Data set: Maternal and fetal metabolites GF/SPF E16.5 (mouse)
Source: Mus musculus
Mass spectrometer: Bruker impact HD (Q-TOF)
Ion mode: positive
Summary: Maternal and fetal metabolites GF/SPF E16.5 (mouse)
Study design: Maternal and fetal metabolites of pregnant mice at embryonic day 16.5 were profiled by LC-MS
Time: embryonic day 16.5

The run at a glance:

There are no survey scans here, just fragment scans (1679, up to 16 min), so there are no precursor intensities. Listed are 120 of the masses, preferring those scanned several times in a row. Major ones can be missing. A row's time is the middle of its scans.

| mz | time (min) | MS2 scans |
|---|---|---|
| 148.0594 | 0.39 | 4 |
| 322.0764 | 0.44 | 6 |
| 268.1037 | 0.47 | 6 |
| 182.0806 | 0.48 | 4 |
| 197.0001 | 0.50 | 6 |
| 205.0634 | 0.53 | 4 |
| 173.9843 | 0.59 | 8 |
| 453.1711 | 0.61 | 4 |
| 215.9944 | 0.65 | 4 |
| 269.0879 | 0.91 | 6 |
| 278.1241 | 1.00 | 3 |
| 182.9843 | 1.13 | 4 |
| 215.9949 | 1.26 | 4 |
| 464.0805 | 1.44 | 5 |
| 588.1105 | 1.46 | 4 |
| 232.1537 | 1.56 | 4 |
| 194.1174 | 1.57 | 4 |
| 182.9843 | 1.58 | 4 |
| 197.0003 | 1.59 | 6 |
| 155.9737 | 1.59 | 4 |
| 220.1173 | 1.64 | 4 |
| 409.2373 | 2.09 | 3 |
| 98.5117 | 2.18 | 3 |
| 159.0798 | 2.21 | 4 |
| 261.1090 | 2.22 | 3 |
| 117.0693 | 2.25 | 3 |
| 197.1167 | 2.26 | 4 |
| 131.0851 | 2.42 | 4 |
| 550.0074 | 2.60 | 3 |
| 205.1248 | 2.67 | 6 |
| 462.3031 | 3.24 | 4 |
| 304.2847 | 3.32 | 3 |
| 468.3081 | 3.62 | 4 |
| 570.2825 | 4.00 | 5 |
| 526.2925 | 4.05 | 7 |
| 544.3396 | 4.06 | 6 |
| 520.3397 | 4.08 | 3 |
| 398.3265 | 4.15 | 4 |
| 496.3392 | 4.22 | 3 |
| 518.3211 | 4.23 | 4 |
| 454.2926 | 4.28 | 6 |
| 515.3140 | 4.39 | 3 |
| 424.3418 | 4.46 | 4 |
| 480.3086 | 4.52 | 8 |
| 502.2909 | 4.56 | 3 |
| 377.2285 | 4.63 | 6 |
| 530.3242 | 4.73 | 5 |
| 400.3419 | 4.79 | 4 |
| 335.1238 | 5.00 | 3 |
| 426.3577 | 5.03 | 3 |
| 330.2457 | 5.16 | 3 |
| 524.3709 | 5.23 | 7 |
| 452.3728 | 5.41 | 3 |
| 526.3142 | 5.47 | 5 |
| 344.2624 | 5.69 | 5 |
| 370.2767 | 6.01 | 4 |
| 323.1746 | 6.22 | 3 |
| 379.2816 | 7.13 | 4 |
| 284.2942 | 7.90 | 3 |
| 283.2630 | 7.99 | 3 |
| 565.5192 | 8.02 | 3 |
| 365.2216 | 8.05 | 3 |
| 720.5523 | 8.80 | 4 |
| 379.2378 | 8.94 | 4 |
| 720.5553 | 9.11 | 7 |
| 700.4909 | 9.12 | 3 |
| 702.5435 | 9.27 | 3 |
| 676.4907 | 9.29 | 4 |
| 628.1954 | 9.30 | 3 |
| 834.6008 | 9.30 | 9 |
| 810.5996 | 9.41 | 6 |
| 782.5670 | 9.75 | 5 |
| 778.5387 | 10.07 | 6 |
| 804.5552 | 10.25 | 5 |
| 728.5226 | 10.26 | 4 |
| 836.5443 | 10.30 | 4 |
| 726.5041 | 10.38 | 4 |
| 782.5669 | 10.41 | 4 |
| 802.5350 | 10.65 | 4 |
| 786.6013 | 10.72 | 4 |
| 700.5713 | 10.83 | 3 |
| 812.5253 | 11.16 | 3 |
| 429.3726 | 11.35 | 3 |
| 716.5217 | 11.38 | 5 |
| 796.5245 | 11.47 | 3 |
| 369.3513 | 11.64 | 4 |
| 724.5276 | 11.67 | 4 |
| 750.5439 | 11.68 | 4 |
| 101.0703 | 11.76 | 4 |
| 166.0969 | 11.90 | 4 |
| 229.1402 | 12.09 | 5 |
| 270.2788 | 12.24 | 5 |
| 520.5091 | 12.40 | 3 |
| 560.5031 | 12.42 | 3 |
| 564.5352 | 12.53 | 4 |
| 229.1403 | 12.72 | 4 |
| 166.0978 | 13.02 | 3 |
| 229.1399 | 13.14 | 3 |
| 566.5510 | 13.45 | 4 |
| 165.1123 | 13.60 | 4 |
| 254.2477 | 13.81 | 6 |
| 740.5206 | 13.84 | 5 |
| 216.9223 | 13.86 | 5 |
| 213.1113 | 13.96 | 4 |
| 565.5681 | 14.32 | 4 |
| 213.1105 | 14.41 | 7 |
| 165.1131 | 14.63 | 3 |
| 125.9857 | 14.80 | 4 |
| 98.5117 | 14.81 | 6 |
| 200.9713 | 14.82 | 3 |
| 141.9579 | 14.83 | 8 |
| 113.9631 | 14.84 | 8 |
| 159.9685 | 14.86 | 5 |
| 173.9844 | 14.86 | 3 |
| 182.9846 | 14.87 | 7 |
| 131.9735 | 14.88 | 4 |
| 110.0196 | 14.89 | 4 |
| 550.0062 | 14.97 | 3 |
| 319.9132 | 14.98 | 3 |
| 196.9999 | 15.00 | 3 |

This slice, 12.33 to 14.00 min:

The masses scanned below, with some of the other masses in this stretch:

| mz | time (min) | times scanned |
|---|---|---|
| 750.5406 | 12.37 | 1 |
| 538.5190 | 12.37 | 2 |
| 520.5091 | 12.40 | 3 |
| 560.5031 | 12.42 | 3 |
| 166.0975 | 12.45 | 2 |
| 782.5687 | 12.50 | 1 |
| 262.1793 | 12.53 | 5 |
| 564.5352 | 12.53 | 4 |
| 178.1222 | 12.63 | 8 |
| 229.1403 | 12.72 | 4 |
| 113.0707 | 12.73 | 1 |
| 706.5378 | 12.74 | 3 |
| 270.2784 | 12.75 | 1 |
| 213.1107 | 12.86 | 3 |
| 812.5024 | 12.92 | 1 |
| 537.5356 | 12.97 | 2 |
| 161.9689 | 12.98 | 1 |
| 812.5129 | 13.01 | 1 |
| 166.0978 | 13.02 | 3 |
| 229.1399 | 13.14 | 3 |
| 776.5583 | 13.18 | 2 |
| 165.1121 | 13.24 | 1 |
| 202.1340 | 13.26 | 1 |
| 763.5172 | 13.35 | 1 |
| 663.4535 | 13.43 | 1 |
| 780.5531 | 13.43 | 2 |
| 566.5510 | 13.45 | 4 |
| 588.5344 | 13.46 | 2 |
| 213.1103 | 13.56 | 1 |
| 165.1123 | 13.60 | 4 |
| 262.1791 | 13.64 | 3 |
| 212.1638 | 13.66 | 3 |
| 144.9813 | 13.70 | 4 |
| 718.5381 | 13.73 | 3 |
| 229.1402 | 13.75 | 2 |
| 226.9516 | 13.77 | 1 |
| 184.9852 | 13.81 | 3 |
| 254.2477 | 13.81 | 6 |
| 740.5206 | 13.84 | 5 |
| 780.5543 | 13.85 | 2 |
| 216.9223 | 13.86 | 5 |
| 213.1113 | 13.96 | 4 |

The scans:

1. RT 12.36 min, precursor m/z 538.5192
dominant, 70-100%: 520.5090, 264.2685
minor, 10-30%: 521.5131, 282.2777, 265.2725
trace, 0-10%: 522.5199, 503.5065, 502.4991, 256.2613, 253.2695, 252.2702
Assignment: Fragments are those of a ceramide. Mass fits Cer 18:1;O2/16:0, C34H67NO3, as [M+H]+.
Annotated peaks: 264.2685 C18H34N+ | 282.2777 C18H36NO+

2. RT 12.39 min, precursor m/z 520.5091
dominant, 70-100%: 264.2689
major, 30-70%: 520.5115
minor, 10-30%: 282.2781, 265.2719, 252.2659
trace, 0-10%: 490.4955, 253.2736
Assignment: Comes out with scan 1, and the two masses fit one molecule, C34H67NO3, as [M+H]+ there and [M+H-H2O]+ here. So this ion is probably C34H66NO2+.
Annotated peaks: 282.2781 C18H36NO+ | 520.5115 precursor

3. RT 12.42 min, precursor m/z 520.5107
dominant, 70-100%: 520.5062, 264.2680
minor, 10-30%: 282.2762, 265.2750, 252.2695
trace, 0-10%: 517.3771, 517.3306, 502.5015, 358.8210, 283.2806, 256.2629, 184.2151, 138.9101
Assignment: Comes out with scan 1, and the two masses fit one molecule, C34H67NO3, as [M+H]+ there and [M+H-H2O]+ here. That would make the ion C34H66NO2+.
Annotated peaks: 256.2629 C16H34NO+ | 264.2680 C18H34N+ | 520.5062 precursor

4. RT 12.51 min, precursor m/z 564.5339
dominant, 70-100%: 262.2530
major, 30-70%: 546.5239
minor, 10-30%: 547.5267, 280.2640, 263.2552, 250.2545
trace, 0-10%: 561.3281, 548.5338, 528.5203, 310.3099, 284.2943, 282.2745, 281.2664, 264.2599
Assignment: Ion formula probably C36H70NO3+. This spectrum alone may not be enough to confirm it.

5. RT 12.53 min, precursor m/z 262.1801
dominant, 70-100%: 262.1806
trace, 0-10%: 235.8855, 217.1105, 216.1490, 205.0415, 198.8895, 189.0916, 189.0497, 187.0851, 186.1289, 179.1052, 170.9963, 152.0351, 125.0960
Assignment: Ion formula probably C16H24NO2+. This scan alone may not settle the call.

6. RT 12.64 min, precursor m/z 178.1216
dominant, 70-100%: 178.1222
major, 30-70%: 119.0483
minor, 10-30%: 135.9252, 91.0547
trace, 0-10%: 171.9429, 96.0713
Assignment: The ion is C11H16NO+.
Annotated peaks: 91.0547 C7H7+ loss of C4H9NO | 119.0483 C8H7O+ loss of C3H9N | 178.1222 precursor

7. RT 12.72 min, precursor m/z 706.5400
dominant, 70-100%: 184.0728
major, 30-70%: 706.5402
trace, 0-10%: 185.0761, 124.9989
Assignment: Fragments are those of a phosphatidylcholine. Mass fits PC 30:0, C38H76NO8P, as [M+H]+. Only the total of carbons and double bonds is known.
Annotated peaks: 184.0728 C5H15NO4P+ | 706.5402 precursor

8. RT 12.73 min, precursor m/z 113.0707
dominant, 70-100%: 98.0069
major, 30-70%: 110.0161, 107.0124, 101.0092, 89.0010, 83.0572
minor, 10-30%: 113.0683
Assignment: Ion formula probably C5H9N2O+. This spectrum alone may not be enough to confirm it. Much of the strong signal is not assigned to this ion.

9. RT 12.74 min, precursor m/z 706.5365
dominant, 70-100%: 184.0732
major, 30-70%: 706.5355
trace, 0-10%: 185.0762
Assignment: PC 30:0, C38H76NO8P, [M+H]+; phosphatidylcholine by its class-specific fragments.
Annotated peaks: 184.0732 C5H15NO4P+ | 706.5355 precursor

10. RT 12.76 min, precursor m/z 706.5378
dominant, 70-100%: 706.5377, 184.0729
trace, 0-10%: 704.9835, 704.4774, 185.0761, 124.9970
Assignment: [M+H]+ of PC 30:0, C38H76NO8P (rule-based lipid annotation). Sum composition; the individual chains are not resolved.
Annotated peaks: 184.0729 C5H15NO4P+ | 706.5377 precursor

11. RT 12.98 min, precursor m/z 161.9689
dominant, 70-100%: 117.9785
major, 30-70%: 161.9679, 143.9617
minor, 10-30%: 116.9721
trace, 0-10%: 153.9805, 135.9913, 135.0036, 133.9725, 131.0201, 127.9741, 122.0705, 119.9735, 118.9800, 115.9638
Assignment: Likely inorganic or metal-containing ion.

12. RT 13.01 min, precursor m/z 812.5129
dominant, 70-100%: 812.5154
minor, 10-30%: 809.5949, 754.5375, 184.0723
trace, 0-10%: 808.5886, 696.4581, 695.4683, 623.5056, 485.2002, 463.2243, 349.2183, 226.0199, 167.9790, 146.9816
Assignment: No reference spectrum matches. No formula scored well.

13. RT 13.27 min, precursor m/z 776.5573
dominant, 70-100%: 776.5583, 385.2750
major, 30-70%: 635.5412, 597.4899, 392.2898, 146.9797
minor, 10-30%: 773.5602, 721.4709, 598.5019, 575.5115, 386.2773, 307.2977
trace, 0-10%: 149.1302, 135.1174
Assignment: C45H79NO7P+; most likely C45H78NO7P as [M+H]+. No structure assigned.

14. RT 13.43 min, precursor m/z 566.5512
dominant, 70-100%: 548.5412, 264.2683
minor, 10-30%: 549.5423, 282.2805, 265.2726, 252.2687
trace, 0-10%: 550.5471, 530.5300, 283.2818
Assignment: Lipid Cer 18:1;O2/18:0 (C36H71NO3, [M+H]+), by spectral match.
Annotated peaks: 264.2683 C18H34N+

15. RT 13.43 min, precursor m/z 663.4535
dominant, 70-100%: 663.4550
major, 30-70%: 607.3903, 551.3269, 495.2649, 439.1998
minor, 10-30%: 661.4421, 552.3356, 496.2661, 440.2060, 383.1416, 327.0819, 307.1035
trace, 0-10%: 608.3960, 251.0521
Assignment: [M+H]+ of C42H63O4P, probably Tris(2,4-di-tert-butylphenyl)phosphate, CC(C)(C)c1ccc(OP(=O)(Oc2ccc(C(C)(C)C)cc2C(C)(C)C)Oc2ccc(C(C)(C)C)cc2C(C)(C)C)c(C(C)(C)C)c1.
Possible structures for C42H63O4P [M+H]+ (probability): 0.80 Tris(2,4-di-tert-butylphenyl)phosphate, CC(C)(C)c1ccc(OP(=O)(Oc2ccc(C(C)(C)C)cc2C(C)(C)C)Oc2ccc(C(C)(C)C)cc2C(C)(C)C)c(C(C)(C)C)c1 | 0.20 something else
Annotated peaks: 439.1998 C26H32O4P+ | 495.2649 C30H40O4P+ | 551.3269 C34H48O4P+ | 552.3356 C34H49O4P+• | 607.3903 C38H56O4P+ loss of C4H8 | 663.4550 precursor

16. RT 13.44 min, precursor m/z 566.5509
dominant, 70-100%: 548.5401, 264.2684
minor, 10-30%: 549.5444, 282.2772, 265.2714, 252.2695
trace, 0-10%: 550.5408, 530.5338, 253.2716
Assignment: [M+H]+ of Cer 18:1;O2/18:0, C36H71NO3 (rule-based lipid annotation). Double-bond positions are not determined.
Annotated peaks: 264.2684 C18H34N+ | 282.2772 C18H36NO+ | 548.5401 C36H70NO2+ loss of H2O

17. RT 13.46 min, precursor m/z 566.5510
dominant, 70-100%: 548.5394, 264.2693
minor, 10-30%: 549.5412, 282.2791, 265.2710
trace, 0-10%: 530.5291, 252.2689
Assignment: Lipid: Cer 18:1;O2/18:0 (C36H71NO3, [M+H]+).
Annotated peaks: 282.2791 C18H36NO+ | 548.5394 C36H70NO2+ loss of H2O

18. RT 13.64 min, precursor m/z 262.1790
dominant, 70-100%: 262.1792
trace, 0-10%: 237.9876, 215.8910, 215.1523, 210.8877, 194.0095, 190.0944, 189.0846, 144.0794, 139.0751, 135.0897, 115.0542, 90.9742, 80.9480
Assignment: Ion formula probably C16H24NO2+. This scan alone may not settle the call.

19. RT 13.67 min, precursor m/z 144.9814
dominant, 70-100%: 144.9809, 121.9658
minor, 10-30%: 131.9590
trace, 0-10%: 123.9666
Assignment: Likely inorganic or metal-containing ion.

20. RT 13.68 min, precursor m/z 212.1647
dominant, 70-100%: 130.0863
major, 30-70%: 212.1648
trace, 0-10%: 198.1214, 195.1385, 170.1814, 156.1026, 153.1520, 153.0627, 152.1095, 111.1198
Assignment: C12H22NO2+; most likely C12H21NO2 as [M+H]+. No structure assigned. This scan alone may not settle the call.
Possible structures for C12H21NO2 [M+H]+ (probability): 0.13 1-(cyclohexylamino)cyclopentane-1-carboxylic acid, O=C(O)C1(NC2CCCCC2)CCCC1 | 0.04 cyclohexyl piperidine-2-carboxylate, O=C(OC1CCCCC1)C1CCCCN1 | 0.03 cyclohexyl piperidine-1-carboxylate, O=C(OC1CCCCC1)N1CCCCC1 | 0.80 something else
Annotated peaks: 130.0863 C6H12NO2+ loss of C6H10 | 212.1648 precursor

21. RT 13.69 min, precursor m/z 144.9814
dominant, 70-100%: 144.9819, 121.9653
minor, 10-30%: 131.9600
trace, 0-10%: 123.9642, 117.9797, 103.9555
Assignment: Likely inorganic or metal-containing ion.

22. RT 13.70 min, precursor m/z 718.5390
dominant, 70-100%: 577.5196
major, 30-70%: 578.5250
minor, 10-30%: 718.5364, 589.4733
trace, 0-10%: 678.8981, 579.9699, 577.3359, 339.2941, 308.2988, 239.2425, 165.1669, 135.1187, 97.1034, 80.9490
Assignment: Level 3: PE 34:1 | C39H76NO8P | [M+H]+. Sum composition; the individual chains are not resolved.
Annotated peaks: 589.4733 C37H66O3P+ | 718.5364 precursor

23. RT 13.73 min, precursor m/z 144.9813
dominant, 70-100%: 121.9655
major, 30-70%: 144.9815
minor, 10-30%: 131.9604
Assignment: Likely inorganic or metal-containing ion.

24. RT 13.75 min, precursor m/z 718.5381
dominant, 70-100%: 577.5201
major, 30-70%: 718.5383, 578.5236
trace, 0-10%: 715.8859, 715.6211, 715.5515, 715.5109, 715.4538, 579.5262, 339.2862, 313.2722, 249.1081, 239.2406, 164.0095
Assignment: Lipid: PE 34:1 (C39H76NO8P, [M+H]+). Only the total of carbons and double bonds is known.
Annotated peaks: 164.0095 C4H7NO4P+ | 718.5383 precursor

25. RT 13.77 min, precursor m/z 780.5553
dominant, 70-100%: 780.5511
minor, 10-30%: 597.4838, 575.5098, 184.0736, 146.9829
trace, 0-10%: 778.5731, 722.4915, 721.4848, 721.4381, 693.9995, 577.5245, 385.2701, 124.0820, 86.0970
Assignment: Ion formula probably C44H79NO8P+.

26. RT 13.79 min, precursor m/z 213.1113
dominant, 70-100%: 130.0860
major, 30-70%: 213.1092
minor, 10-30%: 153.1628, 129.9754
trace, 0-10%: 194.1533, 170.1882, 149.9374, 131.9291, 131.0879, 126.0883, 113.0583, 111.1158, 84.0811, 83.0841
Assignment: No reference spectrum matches. No formula scored well.

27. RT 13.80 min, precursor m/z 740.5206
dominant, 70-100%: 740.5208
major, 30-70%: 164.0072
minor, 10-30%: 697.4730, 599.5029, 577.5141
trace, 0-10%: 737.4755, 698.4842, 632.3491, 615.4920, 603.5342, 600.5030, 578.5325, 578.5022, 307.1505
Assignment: C39H76NNaO8P+; most likely C39H76NO8P as [M+Na]+. No structure assigned.
Annotated peaks: 164.0072 C2H8NNaO4P+ | 307.1505 C15H24NaO5+ | 577.5141 C35H70NaO4+ | 615.4920 C37H68NaO5+ | 697.4730 C37H71NaO8P+ loss of C2H5N | 740.5208 precursor

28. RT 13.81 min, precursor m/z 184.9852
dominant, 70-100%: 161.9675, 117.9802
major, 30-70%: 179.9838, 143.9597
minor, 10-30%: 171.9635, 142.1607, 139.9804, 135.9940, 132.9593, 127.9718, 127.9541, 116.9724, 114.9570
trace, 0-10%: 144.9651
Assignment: Likely inorganic or metal-containing ion.

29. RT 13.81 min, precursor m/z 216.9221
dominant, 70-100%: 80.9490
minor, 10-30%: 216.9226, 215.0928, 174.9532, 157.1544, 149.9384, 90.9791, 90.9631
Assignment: Likely inorganic or metal-containing ion.

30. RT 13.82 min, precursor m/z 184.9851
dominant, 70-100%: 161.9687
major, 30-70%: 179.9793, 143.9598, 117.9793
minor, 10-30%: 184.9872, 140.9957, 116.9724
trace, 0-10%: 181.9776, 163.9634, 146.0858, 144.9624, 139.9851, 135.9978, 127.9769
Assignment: Likely inorganic or metal-containing ion.

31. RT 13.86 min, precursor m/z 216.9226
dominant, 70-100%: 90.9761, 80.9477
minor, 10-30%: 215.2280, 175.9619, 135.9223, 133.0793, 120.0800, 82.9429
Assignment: Probably not a sample metabolite as such: salt cluster ion, C2O2ClF3Na3+.

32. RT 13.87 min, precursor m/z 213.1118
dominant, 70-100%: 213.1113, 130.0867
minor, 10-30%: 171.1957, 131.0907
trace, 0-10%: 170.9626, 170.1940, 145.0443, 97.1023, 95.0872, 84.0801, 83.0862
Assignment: Ion formula probably C11H17O4+. This spectrum alone may not be enough to confirm it.

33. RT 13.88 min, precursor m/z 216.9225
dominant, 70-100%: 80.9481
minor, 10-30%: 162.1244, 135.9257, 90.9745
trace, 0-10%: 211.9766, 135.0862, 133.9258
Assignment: Likely inorganic or metal-containing ion.

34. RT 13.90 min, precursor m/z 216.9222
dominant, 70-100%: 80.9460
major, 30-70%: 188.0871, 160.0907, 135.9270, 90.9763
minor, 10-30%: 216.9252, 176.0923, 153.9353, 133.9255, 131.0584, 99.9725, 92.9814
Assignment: Likely inorganic or metal-containing ion.

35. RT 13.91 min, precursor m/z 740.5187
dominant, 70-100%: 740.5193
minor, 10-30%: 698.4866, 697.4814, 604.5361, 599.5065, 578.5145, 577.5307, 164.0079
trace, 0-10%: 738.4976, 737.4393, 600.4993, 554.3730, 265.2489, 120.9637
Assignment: C39H76NNaO8P+; most likely C39H76NO8P as [M+Na]+. No structure assigned.

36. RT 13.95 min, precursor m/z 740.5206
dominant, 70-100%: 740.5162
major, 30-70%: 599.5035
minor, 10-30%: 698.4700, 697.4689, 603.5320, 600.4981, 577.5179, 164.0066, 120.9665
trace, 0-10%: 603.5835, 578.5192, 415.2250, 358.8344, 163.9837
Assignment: [M+H]+ of PE 36:4, C41H74NO8P (rule-based lipid annotation).
Annotated peaks: 577.5179 C37H69O4+ | 600.4981 C38H66NO4+ | 603.5320 C39H71O4+ | 740.5162 precursor

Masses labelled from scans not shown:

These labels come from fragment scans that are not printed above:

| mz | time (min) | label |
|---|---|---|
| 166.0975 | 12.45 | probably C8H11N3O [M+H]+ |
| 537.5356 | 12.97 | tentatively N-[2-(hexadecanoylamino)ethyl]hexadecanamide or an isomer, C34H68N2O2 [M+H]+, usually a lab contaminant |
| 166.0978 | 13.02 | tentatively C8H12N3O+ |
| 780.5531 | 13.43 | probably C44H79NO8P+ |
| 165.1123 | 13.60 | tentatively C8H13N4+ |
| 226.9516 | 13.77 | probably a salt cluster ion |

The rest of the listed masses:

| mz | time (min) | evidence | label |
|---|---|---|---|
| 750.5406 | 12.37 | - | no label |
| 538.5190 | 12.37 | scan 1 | Cer 18:1;O2/16:0, C34H67NO3 [M+H]+ |
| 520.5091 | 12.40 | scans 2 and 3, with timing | probably [M+H-H2O]+ of the molecule that gives 538.5190 (Cer 18:1;O2/16:0) |
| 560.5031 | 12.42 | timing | probably [M+Na]+ of the molecule that gives 538.5190 (Cer 18:1;O2/16:0) |
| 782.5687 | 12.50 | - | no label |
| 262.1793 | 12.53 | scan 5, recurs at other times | tentatively C16H24NO2+ (perhaps background, or a peak's tail) |
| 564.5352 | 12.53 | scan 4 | tentatively C36H70NO3+ |
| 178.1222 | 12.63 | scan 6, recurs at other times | C11H16NO+ (perhaps background, or a peak's tail) |
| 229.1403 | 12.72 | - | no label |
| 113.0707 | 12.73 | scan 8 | tentatively C5H9N2O+ (the spectrum may be mixed) |
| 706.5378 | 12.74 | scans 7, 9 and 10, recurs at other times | PC 30:0, C38H76NO8P [M+H]+ (perhaps background, or a peak's tail) |
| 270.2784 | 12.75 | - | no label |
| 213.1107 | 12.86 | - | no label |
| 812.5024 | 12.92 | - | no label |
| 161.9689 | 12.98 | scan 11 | probably an inorganic or metal-containing ion |
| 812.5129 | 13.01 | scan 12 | no label |
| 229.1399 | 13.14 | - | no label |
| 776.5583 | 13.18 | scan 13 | probably C45H78NO7P [M+H]+ |
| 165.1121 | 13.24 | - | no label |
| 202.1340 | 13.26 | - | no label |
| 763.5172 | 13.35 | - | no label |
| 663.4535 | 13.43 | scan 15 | likely Tris(2,4-di-tert-butylphenyl)phosphate, C42H63O4P [M+H]+, usually a lab contaminant |
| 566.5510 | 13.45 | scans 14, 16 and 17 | putatively Cer 18:1;O2/18:0, C36H71NO3 [M+H]+ |
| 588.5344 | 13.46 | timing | probably [M+Na]+ of the molecule that gives 566.5510 (putatively Cer 18:1;O2/18:0) |
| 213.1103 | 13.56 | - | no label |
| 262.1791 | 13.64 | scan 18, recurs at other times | tentatively C16H24NO2+ (perhaps background, or a peak's tail) |
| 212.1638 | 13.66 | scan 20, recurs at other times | probably C12H21NO2 [M+H]+ (perhaps background, or a peak's tail) |
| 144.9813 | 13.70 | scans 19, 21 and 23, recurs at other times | probably an inorganic or metal-containing ion (perhaps background, or a peak's tail) |
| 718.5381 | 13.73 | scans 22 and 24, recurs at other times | PE 34:1, C39H76NO8P [M+H]+ (perhaps background, or a peak's tail) |
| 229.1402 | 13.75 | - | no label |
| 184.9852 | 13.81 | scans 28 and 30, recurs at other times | probably an inorganic or metal-containing ion (perhaps background, or a peak's tail) |
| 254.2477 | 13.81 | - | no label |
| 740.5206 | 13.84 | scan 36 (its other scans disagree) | PE 36:4, C41H74NO8P [M+H]+ |
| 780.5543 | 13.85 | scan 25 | tentatively C44H79NO8P+ |
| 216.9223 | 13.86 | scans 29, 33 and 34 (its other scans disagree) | probably an inorganic or metal-containing ion |
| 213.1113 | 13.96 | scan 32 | tentatively C11H17O4+ |

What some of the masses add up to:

- At 12.37 min, 3 masses probably come from one molecule, Cer 18:1;O2/16:0 (C34H67NO3): 538.5190 [M+H]+, 560.5031 [M+Na]+ and 520.5091 [M+H-H2O]+.
- At 13.45 min, 2 masses probably come from one molecule, putatively Cer 18:1;O2/18:0 (C36H71NO3): 566.5510 [M+H]+ and 588.5344 [M+Na]+.